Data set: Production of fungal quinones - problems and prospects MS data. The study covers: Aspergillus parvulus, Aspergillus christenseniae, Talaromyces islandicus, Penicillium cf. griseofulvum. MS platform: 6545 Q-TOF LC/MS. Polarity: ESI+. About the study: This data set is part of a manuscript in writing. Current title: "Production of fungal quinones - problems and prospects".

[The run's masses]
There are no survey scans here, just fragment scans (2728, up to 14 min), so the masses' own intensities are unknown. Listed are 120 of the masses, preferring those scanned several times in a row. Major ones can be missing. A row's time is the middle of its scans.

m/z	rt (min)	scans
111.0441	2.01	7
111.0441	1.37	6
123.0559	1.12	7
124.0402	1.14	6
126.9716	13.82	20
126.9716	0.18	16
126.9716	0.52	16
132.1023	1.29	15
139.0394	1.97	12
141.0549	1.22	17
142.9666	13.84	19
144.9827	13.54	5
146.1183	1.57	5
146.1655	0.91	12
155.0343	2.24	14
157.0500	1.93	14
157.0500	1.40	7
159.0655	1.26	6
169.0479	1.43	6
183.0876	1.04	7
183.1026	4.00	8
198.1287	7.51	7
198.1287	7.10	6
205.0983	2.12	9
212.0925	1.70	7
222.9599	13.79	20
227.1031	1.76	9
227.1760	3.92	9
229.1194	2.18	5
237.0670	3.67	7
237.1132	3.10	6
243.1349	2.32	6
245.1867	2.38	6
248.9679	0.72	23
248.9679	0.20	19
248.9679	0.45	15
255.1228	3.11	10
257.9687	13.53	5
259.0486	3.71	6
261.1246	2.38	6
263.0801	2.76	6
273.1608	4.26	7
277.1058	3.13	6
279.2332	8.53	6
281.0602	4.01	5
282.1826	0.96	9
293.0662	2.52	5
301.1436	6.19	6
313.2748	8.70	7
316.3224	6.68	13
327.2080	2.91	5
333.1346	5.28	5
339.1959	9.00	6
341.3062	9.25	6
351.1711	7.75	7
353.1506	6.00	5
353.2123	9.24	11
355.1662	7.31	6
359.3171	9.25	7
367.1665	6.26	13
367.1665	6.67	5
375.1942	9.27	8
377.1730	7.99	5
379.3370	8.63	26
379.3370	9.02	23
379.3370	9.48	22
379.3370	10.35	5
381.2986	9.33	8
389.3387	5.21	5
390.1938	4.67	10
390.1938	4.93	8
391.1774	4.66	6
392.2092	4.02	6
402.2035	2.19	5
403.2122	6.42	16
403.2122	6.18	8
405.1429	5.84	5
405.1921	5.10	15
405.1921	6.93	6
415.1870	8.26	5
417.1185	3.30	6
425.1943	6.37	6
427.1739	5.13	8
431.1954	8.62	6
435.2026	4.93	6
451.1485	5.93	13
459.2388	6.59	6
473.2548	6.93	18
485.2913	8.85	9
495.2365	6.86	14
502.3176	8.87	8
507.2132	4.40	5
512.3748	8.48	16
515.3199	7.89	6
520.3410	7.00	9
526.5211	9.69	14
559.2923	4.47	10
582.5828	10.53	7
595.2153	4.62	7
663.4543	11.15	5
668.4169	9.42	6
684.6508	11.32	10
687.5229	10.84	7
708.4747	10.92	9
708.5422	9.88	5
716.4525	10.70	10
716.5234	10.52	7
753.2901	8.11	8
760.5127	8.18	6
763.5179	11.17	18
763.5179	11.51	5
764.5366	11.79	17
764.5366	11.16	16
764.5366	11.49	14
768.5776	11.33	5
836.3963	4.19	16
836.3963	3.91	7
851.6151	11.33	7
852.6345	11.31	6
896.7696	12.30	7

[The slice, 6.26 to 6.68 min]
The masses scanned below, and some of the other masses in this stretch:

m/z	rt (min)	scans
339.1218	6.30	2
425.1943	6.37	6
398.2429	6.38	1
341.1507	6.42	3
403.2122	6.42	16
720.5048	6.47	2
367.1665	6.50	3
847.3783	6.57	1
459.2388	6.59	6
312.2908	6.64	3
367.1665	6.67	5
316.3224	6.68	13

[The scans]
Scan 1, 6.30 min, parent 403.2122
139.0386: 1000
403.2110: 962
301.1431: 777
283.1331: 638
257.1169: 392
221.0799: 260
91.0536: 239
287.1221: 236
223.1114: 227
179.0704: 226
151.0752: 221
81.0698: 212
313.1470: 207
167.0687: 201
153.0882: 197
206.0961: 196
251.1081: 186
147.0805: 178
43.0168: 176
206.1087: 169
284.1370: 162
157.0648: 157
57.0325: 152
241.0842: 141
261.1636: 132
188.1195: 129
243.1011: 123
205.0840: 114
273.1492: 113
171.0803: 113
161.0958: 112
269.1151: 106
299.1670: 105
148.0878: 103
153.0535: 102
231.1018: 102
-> Ion C23H31O6+, likely [M+H]+ of C23H30O6; structure open. (p = 1.00).
Peak assignments: m/z 43.0168 C2H3O+; m/z 57.0325 C3H5O+; m/z 81.0698 C6H9+; m/z 91.0536 C7H7+; m/z 139.0386 C7H7O3+; m/z 147.0805 C10H11O+; m/z 148.0878 C10H12O+•; m/z 151.0752 C9H11O2+; m/z 153.0535 C8H9O3+; m/z 157.0648 C11H9O+; m/z 161.0958 C11H13O+; m/z 167.0687 C9H11O3+; m/z 171.0803 C12H11O+; m/z 179.0704 C10H11O3+; m/z 188.1195 C13H16O+•; m/z 205.0840 C12H13O3+; m/z 206.1087 C16H14+•; m/z 221.0799 C12H13O4+; m/z 223.1114 C16H15O+; m/z 231.1018 C14H15O3+; m/z 241.0842 C15H13O3+; m/z 243.1011 C15H15O3+; m/z 257.1169 C16H17O3+; m/z 261.1636 C20H21+; m/z 269.1151 C17H17O3+; m/z 273.1492 C17H21O3+; m/z 283.1331 C18H19O3+; m/z 301.1431 C18H21O4+; m/z 403.2110 precursor

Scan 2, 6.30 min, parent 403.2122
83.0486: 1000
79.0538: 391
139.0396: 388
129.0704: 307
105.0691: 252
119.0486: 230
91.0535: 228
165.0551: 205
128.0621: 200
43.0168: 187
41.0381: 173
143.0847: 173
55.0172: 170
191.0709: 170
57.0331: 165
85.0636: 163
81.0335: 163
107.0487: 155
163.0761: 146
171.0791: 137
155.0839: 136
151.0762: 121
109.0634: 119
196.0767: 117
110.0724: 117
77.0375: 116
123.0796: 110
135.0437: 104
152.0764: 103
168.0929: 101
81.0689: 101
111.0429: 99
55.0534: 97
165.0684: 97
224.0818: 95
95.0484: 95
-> [M+H]+ of C23H30O6; probably Citreoviridin, COc1cc(=O)oc(C=CC=CC=CC(C)=CC2(C)OC(C)C(C)(O)C2O)c1C or a near isomer. (p = 0.82).
Structure candidates for C23H30O6 [M+H]+, most likely first: 0.48 Citreoviridin, COc1cc(=O)oc(C=CC=CC=CC(C)=CC2(C)OC(C)C(C)(O)C2O)c1C; 0.13 Citreoviridin 1b, COc1cc(C=CC=CC=CC(C)=CC2(C)OC(C)C(C)(O)C2O)oc(=O)c1C; 0.08 COc1cc(=O)oc(C2(C)OC2C(C)=CC(C)=CC2(C)OC(C)C3(C)OC23)c1C; 0.31 not listed
Peak assignments: m/z 41.0381 C3H5+; m/z 43.0168 C2H3O+; m/z 55.0172 C3H3O+; m/z 55.0534 C4H7+; m/z 57.0331 C3H5O+; m/z 77.0375 C6H5+; m/z 79.0538 C6H7+; m/z 81.0335 C5H5O+; m/z 81.0689 C6H9+; m/z 83.0486 C5H7O+; m/z 85.0636 C5H9O+; m/z 91.0535 C7H7+; m/z 95.0484 C6H7O+; m/z 105.0691 C8H9+; m/z 107.0487 C7H7O+; m/z 109.0634 C7H9O+; m/z 111.0429 C6H7O2+; m/z 119.0486 C8H7O+; m/z 123.0796 C8H11O+; m/z 128.0621 C10H8+•; m/z 129.0704 C10H9+; m/z 135.0437 C8H7O2+; m/z 139.0396 C7H7O3+; m/z 143.0847 C11H11+; m/z 155.0839 C12H11+; m/z 165.0551 C9H9O3+; m/z 165.0684 C13H9+; m/z 168.0929 C13H12+•; m/z 171.0791 C12H11O+; m/z 191.0709 C11H11O3+

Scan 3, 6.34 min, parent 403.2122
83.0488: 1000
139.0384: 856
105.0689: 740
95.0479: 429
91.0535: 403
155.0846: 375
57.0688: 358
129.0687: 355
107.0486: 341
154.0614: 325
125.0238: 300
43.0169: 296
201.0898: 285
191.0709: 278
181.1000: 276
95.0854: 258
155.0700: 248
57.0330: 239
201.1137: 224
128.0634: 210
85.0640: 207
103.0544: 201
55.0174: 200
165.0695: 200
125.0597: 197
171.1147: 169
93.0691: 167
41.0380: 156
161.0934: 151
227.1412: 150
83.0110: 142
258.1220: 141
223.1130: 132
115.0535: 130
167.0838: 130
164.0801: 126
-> [M+H]+ of C23H30O6; probably Citreoviridin, COc1cc(=O)oc(C=CC=CC=CC(C)=CC2(C)OC(C)C(C)(O)C2O)c1C or a near isomer. (p = 0.88).
Structure candidates for C23H30O6 [M+H]+, most likely first: 0.48 Citreoviridin, COc1cc(=O)oc(C=CC=CC=CC(C)=CC2(C)OC(C)C(C)(O)C2O)c1C; 0.15 COc1cc(=O)oc(C2(C)OC2C(C)=CC(C)=CC2(C)OC(C)C3(C)OC23)c1C; 0.11 Citreoviridin 1b, COc1cc(C=CC=CC=CC(C)=CC2(C)OC(C)C(C)(O)C2O)oc(=O)c1C; 0.26 not listed
Peak assignments: m/z 41.0380 C3H5+; m/z 43.0169 C2H3O+; m/z 55.0174 C3H3O+; m/z 57.0330 C3H5O+; m/z 57.0688 C4H9+; m/z 83.0488 C5H7O+; m/z 85.0640 C5H9O+; m/z 91.0535 C7H7+; m/z 93.0691 C7H9+; m/z 95.0479 C6H7O+; m/z 95.0854 C7H11+; m/z 103.0544 C8H7+; m/z 105.0689 C8H9+; m/z 107.0486 C7H7O+; m/z 115.0535 C9H7+; m/z 125.0238 C6H5O3+; m/z 125.0597 C7H9O2+; m/z 129.0687 C10H9+; m/z 139.0384 C7H7O3+; m/z 154.0614 C8H10O3+•; m/z 155.0700 C8H11O3+; m/z 155.0846 C12H11+; m/z 165.0695 C13H9+; m/z 167.0838 C13H11+; m/z 181.1000 C14H13+; m/z 191.0709 C11H11O3+; m/z 201.0898 C13H13O2+; m/z 227.1412 C16H19O+

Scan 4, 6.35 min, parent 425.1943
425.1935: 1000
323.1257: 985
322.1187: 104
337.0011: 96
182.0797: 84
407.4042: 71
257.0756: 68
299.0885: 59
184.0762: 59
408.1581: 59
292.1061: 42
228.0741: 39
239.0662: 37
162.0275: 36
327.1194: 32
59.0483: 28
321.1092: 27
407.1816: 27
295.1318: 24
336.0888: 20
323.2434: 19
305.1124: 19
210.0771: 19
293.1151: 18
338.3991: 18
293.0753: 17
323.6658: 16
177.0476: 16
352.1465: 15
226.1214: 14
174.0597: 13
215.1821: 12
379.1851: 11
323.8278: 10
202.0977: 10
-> Elutes with scan 2, and together they fit one molecule, C23H30O6, as [M+H]+ there and [M+Na]+ here. So this ion is probably C23H30NaO6+.
Peak assignments: m/z 257.0756 C13H14NaO4+; m/z 425.1935 precursor

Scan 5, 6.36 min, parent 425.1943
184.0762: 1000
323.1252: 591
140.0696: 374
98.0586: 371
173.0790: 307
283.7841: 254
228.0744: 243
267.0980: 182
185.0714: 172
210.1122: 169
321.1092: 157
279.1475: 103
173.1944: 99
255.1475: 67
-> Appears at about the same time as scan 2, and together they fit one molecule, C23H30O6, as [M+H]+ there and [M+Na]+ here. From this scan alone: Unassigned.

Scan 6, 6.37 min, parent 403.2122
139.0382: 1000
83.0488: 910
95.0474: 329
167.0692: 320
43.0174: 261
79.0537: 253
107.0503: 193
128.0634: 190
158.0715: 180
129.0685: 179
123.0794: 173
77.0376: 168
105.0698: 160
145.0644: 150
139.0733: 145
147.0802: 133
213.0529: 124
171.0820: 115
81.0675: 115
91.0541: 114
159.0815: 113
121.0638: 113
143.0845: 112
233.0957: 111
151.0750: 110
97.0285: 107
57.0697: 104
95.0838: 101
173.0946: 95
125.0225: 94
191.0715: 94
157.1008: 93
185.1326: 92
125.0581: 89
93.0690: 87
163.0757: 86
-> Ion C23H31O6+, likely [M+H]+ of C23H30O6; structure open. (p = 0.97).
Structure candidates for C23H30O6 [M+H]+, most likely first: 0.09 COc1cc(=O)oc(C2(C)OC2C(C)=CC(C)=CC2(C)OC(C)C3(C)OC23)c1C; 0.09 Citreoviridin 1b, COc1cc(C=CC=CC=CC(C)=CC2(C)OC(C)C(C)(O)C2O)oc(=O)c1C; 0.07 Citreoviridin, COc1cc(=O)oc(C=CC=CC=CC(C)=CC2(C)OC(C)C(C)(O)C2O)c1C; 0.75 not listed
Peak assignments: m/z 43.0174 C2H3O+; m/z 57.0697 C4H9+; m/z 77.0376 C6H5+; m/z 79.0537 C6H7+; m/z 83.0488 C5H7O+; m/z 91.0541 C7H7+; m/z 93.0690 C7H9+; m/z 97.0285 C5H5O2+; m/z 105.0698 C8H9+; m/z 121.0638 C8H9O+; m/z 123.0794 C8H11O+; m/z 125.0225 C6H5O3+; m/z 125.0581 C7H9O2+; m/z 129.0685 C10H9+; m/z 139.0382 C7H7O3+; m/z 143.0845 C11H11+; m/z 145.0644 C10H9O+; m/z 147.0802 C10H11O+; m/z 151.0750 C9H11O2+; m/z 157.1008 C12H13+; m/z 158.0715 C11H10O+•; m/z 163.0757 C10H11O2+; m/z 167.0692 C9H11O3+; m/z 173.0946 C12H13O+; m/z 185.1326 C14H17+; m/z 213.0529 C13H9O3+

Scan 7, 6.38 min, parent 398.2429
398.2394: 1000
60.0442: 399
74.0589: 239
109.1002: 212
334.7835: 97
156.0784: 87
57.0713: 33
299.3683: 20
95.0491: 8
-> Tentatively CC(C)(C)C(=O)Nc1cc(NC(=O)C(C)(C)C)cc(NC(=O)C(C)(C)C)c1 (C21H33N3O3, [M+Na]+). This ion alone may not settle the call. (p = 0.56).
Peak assignments: m/z 60.0442 C2H6NO+; m/z 74.0589 C3H8NO+; m/z 109.1002 C8H13+; m/z 156.0784 C9H11NNa+; m/z 398.2394 precursor

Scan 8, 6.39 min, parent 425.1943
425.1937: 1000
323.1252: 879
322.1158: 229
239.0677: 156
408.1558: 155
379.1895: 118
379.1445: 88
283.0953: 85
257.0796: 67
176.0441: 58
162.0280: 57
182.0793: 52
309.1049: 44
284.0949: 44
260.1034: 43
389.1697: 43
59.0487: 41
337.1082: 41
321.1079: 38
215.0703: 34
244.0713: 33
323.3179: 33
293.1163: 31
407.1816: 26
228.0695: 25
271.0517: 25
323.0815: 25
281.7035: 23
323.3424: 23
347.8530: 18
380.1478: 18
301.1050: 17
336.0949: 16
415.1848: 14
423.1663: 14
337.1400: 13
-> Elutes with scan 2, and together they fit one molecule, C23H30O6, as [M+H]+ there and [M+Na]+ here. [M+Na]+ of C23H30O6; probably Citreoviridin, COc1cc(=O)oc(C=CC=CC=CC(C)=CC2(C)OC(C)C(C)(O)C2O)c1C or a near isomer. This ion alone may not settle the call. (p = 0.80).
Peak assignments: m/z 59.0487 C3H7O+; m/z 257.0796 C15H13O4+; m/z 283.0953 C17H15O4+; m/z 321.1079 C18H18NaO4+; m/z 322.1158 C18H19NaO4+•; m/z 425.1937 precursor

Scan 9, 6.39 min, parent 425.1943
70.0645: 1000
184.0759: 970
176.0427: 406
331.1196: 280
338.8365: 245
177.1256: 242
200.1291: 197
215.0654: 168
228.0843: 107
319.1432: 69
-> Elutes with scan 2, and the two masses fit one molecule, C23H30O6, as [M+H]+ there and [M+Na]+ here. Without that clue: Fragments with one fitting formula: 70.0645 C4H8N+. Often a marker: 70.0645 (proline immonium); isomers are possible.

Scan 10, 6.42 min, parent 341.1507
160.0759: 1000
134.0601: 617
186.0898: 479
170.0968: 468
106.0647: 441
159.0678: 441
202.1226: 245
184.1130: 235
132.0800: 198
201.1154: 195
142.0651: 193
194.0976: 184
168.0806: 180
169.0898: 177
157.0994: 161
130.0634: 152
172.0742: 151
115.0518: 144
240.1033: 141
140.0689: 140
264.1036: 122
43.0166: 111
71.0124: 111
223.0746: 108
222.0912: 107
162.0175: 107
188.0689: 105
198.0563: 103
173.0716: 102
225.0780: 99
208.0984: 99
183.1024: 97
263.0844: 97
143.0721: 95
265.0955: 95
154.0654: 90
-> Ion C19H21N2O4+, likely [M+H]+ of C19H20N2O4; structure open. (p = 0.89).
Peak assignments: m/z 43.0166 C2H3O+; m/z 71.0124 C3H3O2+; m/z 106.0647 C7H8N+; m/z 132.0800 C9H10N+; m/z 134.0601 C8H8NO+; m/z 140.0689 C7H10NO2+; m/z 142.0651 C10H8N+; m/z 154.0654 C11H8N+; m/z 157.0994 C12H13+; m/z 159.0678 C10H9NO+•; m/z 160.0759 C10H10NO+; m/z 168.0806 C12H10N+; m/z 170.0968 C12H12N+; m/z 172.0742 C11H10NO+; m/z 186.0898 C12H12NO+; m/z 188.0689 C11H10NO2+; m/z 201.1154 C13H15NO+•; m/z 202.1226 C13H16NO+; m/z 222.0912 C15H12NO+; m/z 223.0746 C15H11O2+; m/z 265.0955 C16H13N2O2+

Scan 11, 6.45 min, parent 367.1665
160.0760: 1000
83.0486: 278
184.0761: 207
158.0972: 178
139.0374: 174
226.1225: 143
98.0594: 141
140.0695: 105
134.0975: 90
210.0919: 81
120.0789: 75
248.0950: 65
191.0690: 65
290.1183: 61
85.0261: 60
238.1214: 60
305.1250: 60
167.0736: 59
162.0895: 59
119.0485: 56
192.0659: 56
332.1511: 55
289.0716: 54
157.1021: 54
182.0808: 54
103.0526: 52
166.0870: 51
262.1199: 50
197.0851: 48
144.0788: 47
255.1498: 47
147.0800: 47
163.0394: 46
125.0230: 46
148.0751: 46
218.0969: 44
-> Tentative composition C21H23N2O4+. (p = 0.55).
Peak assignments: m/z 83.0486 C5H7O+; m/z 98.0594 C5H8NO+; m/z 119.0485 C8H7O+; m/z 125.0230 C6H5O3+; m/z 139.0374 C7H7O3+; m/z 140.0695 C7H10NO2+; m/z 147.0800 C10H11O+; m/z 148.0751 C9H10NO+; m/z 160.0760 C10H10NO+; m/z 162.0895 C10H12NO+; m/z 163.0394 C9H7O3+; m/z 182.0808 C9H12NO3+; m/z 184.0761 C12H10NO+; m/z 191.0690 C11H11O3+; m/z 192.0659 C10H10NO3+; m/z 210.0919 C14H12NO+; m/z 218.0969 C16H12N+; m/z 226.1225 C15H16NO+; m/z 238.1214 C16H16NO+; m/z 255.1498 C16H19N2O+; m/z 262.1199 C18H16NO+; m/z 290.1183 C19H16NO2+; m/z 305.1250 C19H17N2O2+

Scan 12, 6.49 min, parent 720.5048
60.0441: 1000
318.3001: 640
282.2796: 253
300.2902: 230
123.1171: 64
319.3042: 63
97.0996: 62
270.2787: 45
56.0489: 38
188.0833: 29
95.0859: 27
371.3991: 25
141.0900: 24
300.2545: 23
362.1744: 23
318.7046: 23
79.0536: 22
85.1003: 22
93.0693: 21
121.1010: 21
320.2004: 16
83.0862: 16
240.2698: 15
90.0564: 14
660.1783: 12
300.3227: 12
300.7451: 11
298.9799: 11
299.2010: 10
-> Fragments with one fitting formula: 123.1171 C9H15+, 60.0441 C2H6NO+.

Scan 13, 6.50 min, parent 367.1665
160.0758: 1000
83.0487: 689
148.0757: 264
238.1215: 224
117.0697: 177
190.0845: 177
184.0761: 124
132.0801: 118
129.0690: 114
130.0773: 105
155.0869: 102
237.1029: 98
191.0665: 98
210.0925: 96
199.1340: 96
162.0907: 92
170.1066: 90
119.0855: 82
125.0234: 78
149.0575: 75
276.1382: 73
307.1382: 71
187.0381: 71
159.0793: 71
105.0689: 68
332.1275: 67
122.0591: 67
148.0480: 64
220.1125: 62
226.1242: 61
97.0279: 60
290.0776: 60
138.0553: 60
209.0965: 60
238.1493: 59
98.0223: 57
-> Tentative composition C21H23N2O4+. (p = 0.63).
Peak assignments: m/z 83.0487 C5H7O+; m/z 97.0279 C5H5O2+; m/z 98.0223 C4H4NO2+; m/z 105.0689 C8H9+; m/z 117.0697 C9H9+; m/z 119.0855 C9H11+; m/z 122.0591 C7H8NO+; m/z 125.0234 C6H5O3+; m/z 129.0690 C10H9+; m/z 130.0773 C10H10+•; m/z 132.0801 C9H10N+; m/z 138.0553 C7H8NO2+; m/z 148.0757 C9H10NO+; m/z 159.0793 C11H11O+; m/z 160.0758 C10H10NO+; m/z 162.0907 C10H12NO+; m/z 184.0761 C12H10NO+; m/z 187.0381 C11H7O3+; m/z 190.0845 C11H12NO2+; m/z 209.0965 C15H13O+; m/z 220.1125 C16H14N+; m/z 237.1029 C15H13N2O+; m/z 238.1215 C16H16NO+; m/z 276.1382 C19H18NO+; m/z 332.1275 C21H18NO3+

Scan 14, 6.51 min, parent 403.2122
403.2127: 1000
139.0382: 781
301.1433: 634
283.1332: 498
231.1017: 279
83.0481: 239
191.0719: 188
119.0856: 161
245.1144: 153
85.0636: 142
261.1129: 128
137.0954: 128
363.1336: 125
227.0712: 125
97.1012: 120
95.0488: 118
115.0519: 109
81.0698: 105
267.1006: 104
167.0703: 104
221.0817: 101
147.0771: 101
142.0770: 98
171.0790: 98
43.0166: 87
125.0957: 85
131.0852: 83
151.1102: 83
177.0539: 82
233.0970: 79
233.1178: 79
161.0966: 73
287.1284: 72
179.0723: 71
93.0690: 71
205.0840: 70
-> [M+H]+ of C23H30O6; probably Citreoviridin 1b, COc1cc(C=CC=CC=CC(C)=CC2(C)OC(C)C(C)(O)C2O)oc(=O)c1C or a near isomer. (p = 0.82).
Peak assignments: m/z 43.0166 C2H3O+; m/z 81.0698 C6H9+; m/z 83.0481 C5H7O+; m/z 85.0636 C5H9O+; m/z 93.0690 C7H9+; m/z 95.0488 C6H7O+; m/z 97.1012 C7H13+; m/z 119.0856 C9H11+; m/z 125.0957 C8H13O+; m/z 131.0852 C10H11+; m/z 137.0954 C9H13O+; m/z 139.0382 C7H7O3+; m/z 142.0770 C11H10+•; m/z 151.1102 C10H15O+; m/z 161.0966 C11H13O+; m/z 167.0703 C9H11O3+; m/z 171.0790 C12H11O+; m/z 177.0539 C10H9O3+; m/z 205.0840 C12H13O3+; m/z 231.1017 C14H15O3+; m/z 233.1178 C14H17O3+; m/z 245.1144 C15H17O3+; m/z 261.1129 C15H17O4+; m/z 283.1332 C18H19O3+; m/z 287.1284 C17H19O4+; m/z 301.1433 C18H21O4+; m/z 403.2127 precursor

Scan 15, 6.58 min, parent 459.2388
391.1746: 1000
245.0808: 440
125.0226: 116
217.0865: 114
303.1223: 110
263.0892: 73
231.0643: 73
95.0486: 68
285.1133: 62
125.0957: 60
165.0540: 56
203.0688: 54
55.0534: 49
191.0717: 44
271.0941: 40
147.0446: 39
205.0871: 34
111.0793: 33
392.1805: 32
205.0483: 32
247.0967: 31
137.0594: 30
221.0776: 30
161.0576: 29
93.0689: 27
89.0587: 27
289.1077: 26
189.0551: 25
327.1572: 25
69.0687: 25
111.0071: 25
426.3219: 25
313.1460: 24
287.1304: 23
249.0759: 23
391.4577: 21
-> Ion C26H35O7+, likely [M+H]+ of C26H34O7; structure open. (p = 0.80).
Structure candidates for C26H34O7 [M+H]+, most likely first: 0.12 CC(C)=CCOc1cc(=O)oc(C=CC=CC=CC2OC3OC(C)C(C)(O)C3(C)C2O)c1C (in silico); 0.06 CCC1OC2OC(C=CC=CC=Cc3cc(OCC=C(C)C)cc(=O)o3)C(O)C2(C)C1(C)O; 0.82 not listed
Peak assignments: m/z 55.0534 C4H7+; m/z 95.0486 C6H7O+; m/z 125.0226 C6H5O3+; m/z 125.0957 C8H13O+; m/z 165.0540 C9H9O3+; m/z 203.0688 C12H11O3+; m/z 217.0865 C13H13O3+; m/z 231.0643 C13H11O4+; m/z 245.0808 C14H13O4+; m/z 263.0892 C14H15O5+; m/z 271.0941 C16H15O4+; m/z 303.1223 C17H19O5+; m/z 391.1746 C21H27O7+

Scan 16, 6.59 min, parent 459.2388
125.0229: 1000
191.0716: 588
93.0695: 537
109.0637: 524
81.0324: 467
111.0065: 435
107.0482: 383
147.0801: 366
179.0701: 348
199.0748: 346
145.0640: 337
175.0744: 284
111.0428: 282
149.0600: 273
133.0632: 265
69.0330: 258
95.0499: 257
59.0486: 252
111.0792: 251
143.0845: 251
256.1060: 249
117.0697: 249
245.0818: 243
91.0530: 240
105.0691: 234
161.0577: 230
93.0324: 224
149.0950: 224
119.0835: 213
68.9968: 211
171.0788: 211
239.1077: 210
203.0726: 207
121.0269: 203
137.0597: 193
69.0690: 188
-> Tentative composition C26H35O7+. (p = 0.84).
Structure candidates for C26H34O7 [M+H]+, most likely first: 0.26 Fumagillin, COC1C(OC(=O)C=CC=CC=CC=CC(=O)O)CCC2(CO2)C1C1(C)OC1CC=C(C)C; 0.74 not listed
Peak assignments: m/z 59.0486 C3H7O+; m/z 68.9968 C3HO2+; m/z 69.0330 C4H5O+; m/z 69.0690 C5H9+; m/z 81.0324 C5H5O+; m/z 91.0530 C7H7+; m/z 93.0324 C6H5O+; m/z 93.0695 C7H9+; m/z 95.0499 C6H7O+; m/z 105.0691 C8H9+; m/z 107.0482 C7H7O+; m/z 109.0637 C7H9O+; m/z 111.0065 C5H3O3+; m/z 111.0428 C6H7O2+; m/z 111.0792 C7H11O+; m/z 117.0697 C9H9+; m/z 121.0269 C7H5O2+; m/z 125.0229 C6H5O3+; m/z 133.0632 C9H9O+; m/z 137.0597 C8H9O2+; m/z 143.0845 C11H11+; m/z 145.0640 C10H9O+; m/z 147.0801 C10H11O+; m/z 149.0600 C9H9O2+; m/z 149.0950 C10H13O+; m/z 171.0788 C12H11O+; m/z 175.0744 C11H11O2+; m/z 179.0701 C10H11O3+; m/z 199.0748 C13H11O2+

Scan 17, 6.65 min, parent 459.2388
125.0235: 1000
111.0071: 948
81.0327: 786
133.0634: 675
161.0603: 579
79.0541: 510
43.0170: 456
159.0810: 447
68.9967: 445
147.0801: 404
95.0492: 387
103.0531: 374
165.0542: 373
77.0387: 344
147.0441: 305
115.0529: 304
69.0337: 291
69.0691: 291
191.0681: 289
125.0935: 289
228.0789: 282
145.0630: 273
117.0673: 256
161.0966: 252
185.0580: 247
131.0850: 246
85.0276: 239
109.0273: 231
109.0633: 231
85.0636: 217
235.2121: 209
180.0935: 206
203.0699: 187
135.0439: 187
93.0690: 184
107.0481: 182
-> Tentative composition C26H35O7+. (p = 0.84).
Peak assignments: m/z 43.0170 C2H3O+; m/z 68.9967 C3HO2+; m/z 69.0337 C4H5O+; m/z 69.0691 C5H9+; m/z 77.0387 C6H5+; m/z 79.0541 C6H7+; m/z 81.0327 C5H5O+; m/z 85.0276 C4H5O2+; m/z 85.0636 C5H9O+; m/z 93.0690 C7H9+; m/z 95.0492 C6H7O+; m/z 103.0531 C8H7+; m/z 107.0481 C7H7O+; m/z 109.0273 C6H5O2+; m/z 109.0633 C7H9O+; m/z 111.0071 C5H3O3+; m/z 115.0529 C9H7+; m/z 125.0235 C6H5O3+; m/z 131.0850 C10H11+; m/z 133.0634 C9H9O+; m/z 135.0439 C8H7O2+; m/z 147.0441 C9H7O2+; m/z 147.0801 C10H11O+; m/z 159.0810 C11H11O+; m/z 161.0966 C11H13O+; m/z 165.0542 C9H9O3+; m/z 180.0935 C14H12+•; m/z 185.0580 C12H9O2+; m/z 191.0681 C11H11O3+; m/z 203.0699 C12H11O3+

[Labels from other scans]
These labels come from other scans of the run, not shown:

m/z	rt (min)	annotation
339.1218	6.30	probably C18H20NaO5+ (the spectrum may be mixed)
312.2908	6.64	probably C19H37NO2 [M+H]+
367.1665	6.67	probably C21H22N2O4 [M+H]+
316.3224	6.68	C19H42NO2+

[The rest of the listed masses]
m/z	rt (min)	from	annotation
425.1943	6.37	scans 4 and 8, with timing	probably [M+Na]+ of the molecule that gives 403.2122 (likely Citreoviridin or an isomer)
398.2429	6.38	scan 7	tentatively CC(C)(C)C(=O)Nc1cc(NC(=O)C(C)(C)C)cc(NC(=O)C(C)(C)C)c1, C21H33N3O3 [M+Na]+, usually a lab contaminant
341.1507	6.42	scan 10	probably C19H20N2O4 [M+H]+
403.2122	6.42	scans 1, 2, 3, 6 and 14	likely Citreoviridin or an isomer, C23H30O6 [M+H]+
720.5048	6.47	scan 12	not assigned
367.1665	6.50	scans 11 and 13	tentatively C21H23N2O4+
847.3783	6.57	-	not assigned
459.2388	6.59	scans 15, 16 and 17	probably C26H34O7 [M+H]+

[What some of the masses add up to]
- At 6.42 min, 2 masses probably come from one molecule, likely Citreoviridin or an isomer (C23H30O6): 403.2122 [M+H]+ and 425.1943 [M+Na]+.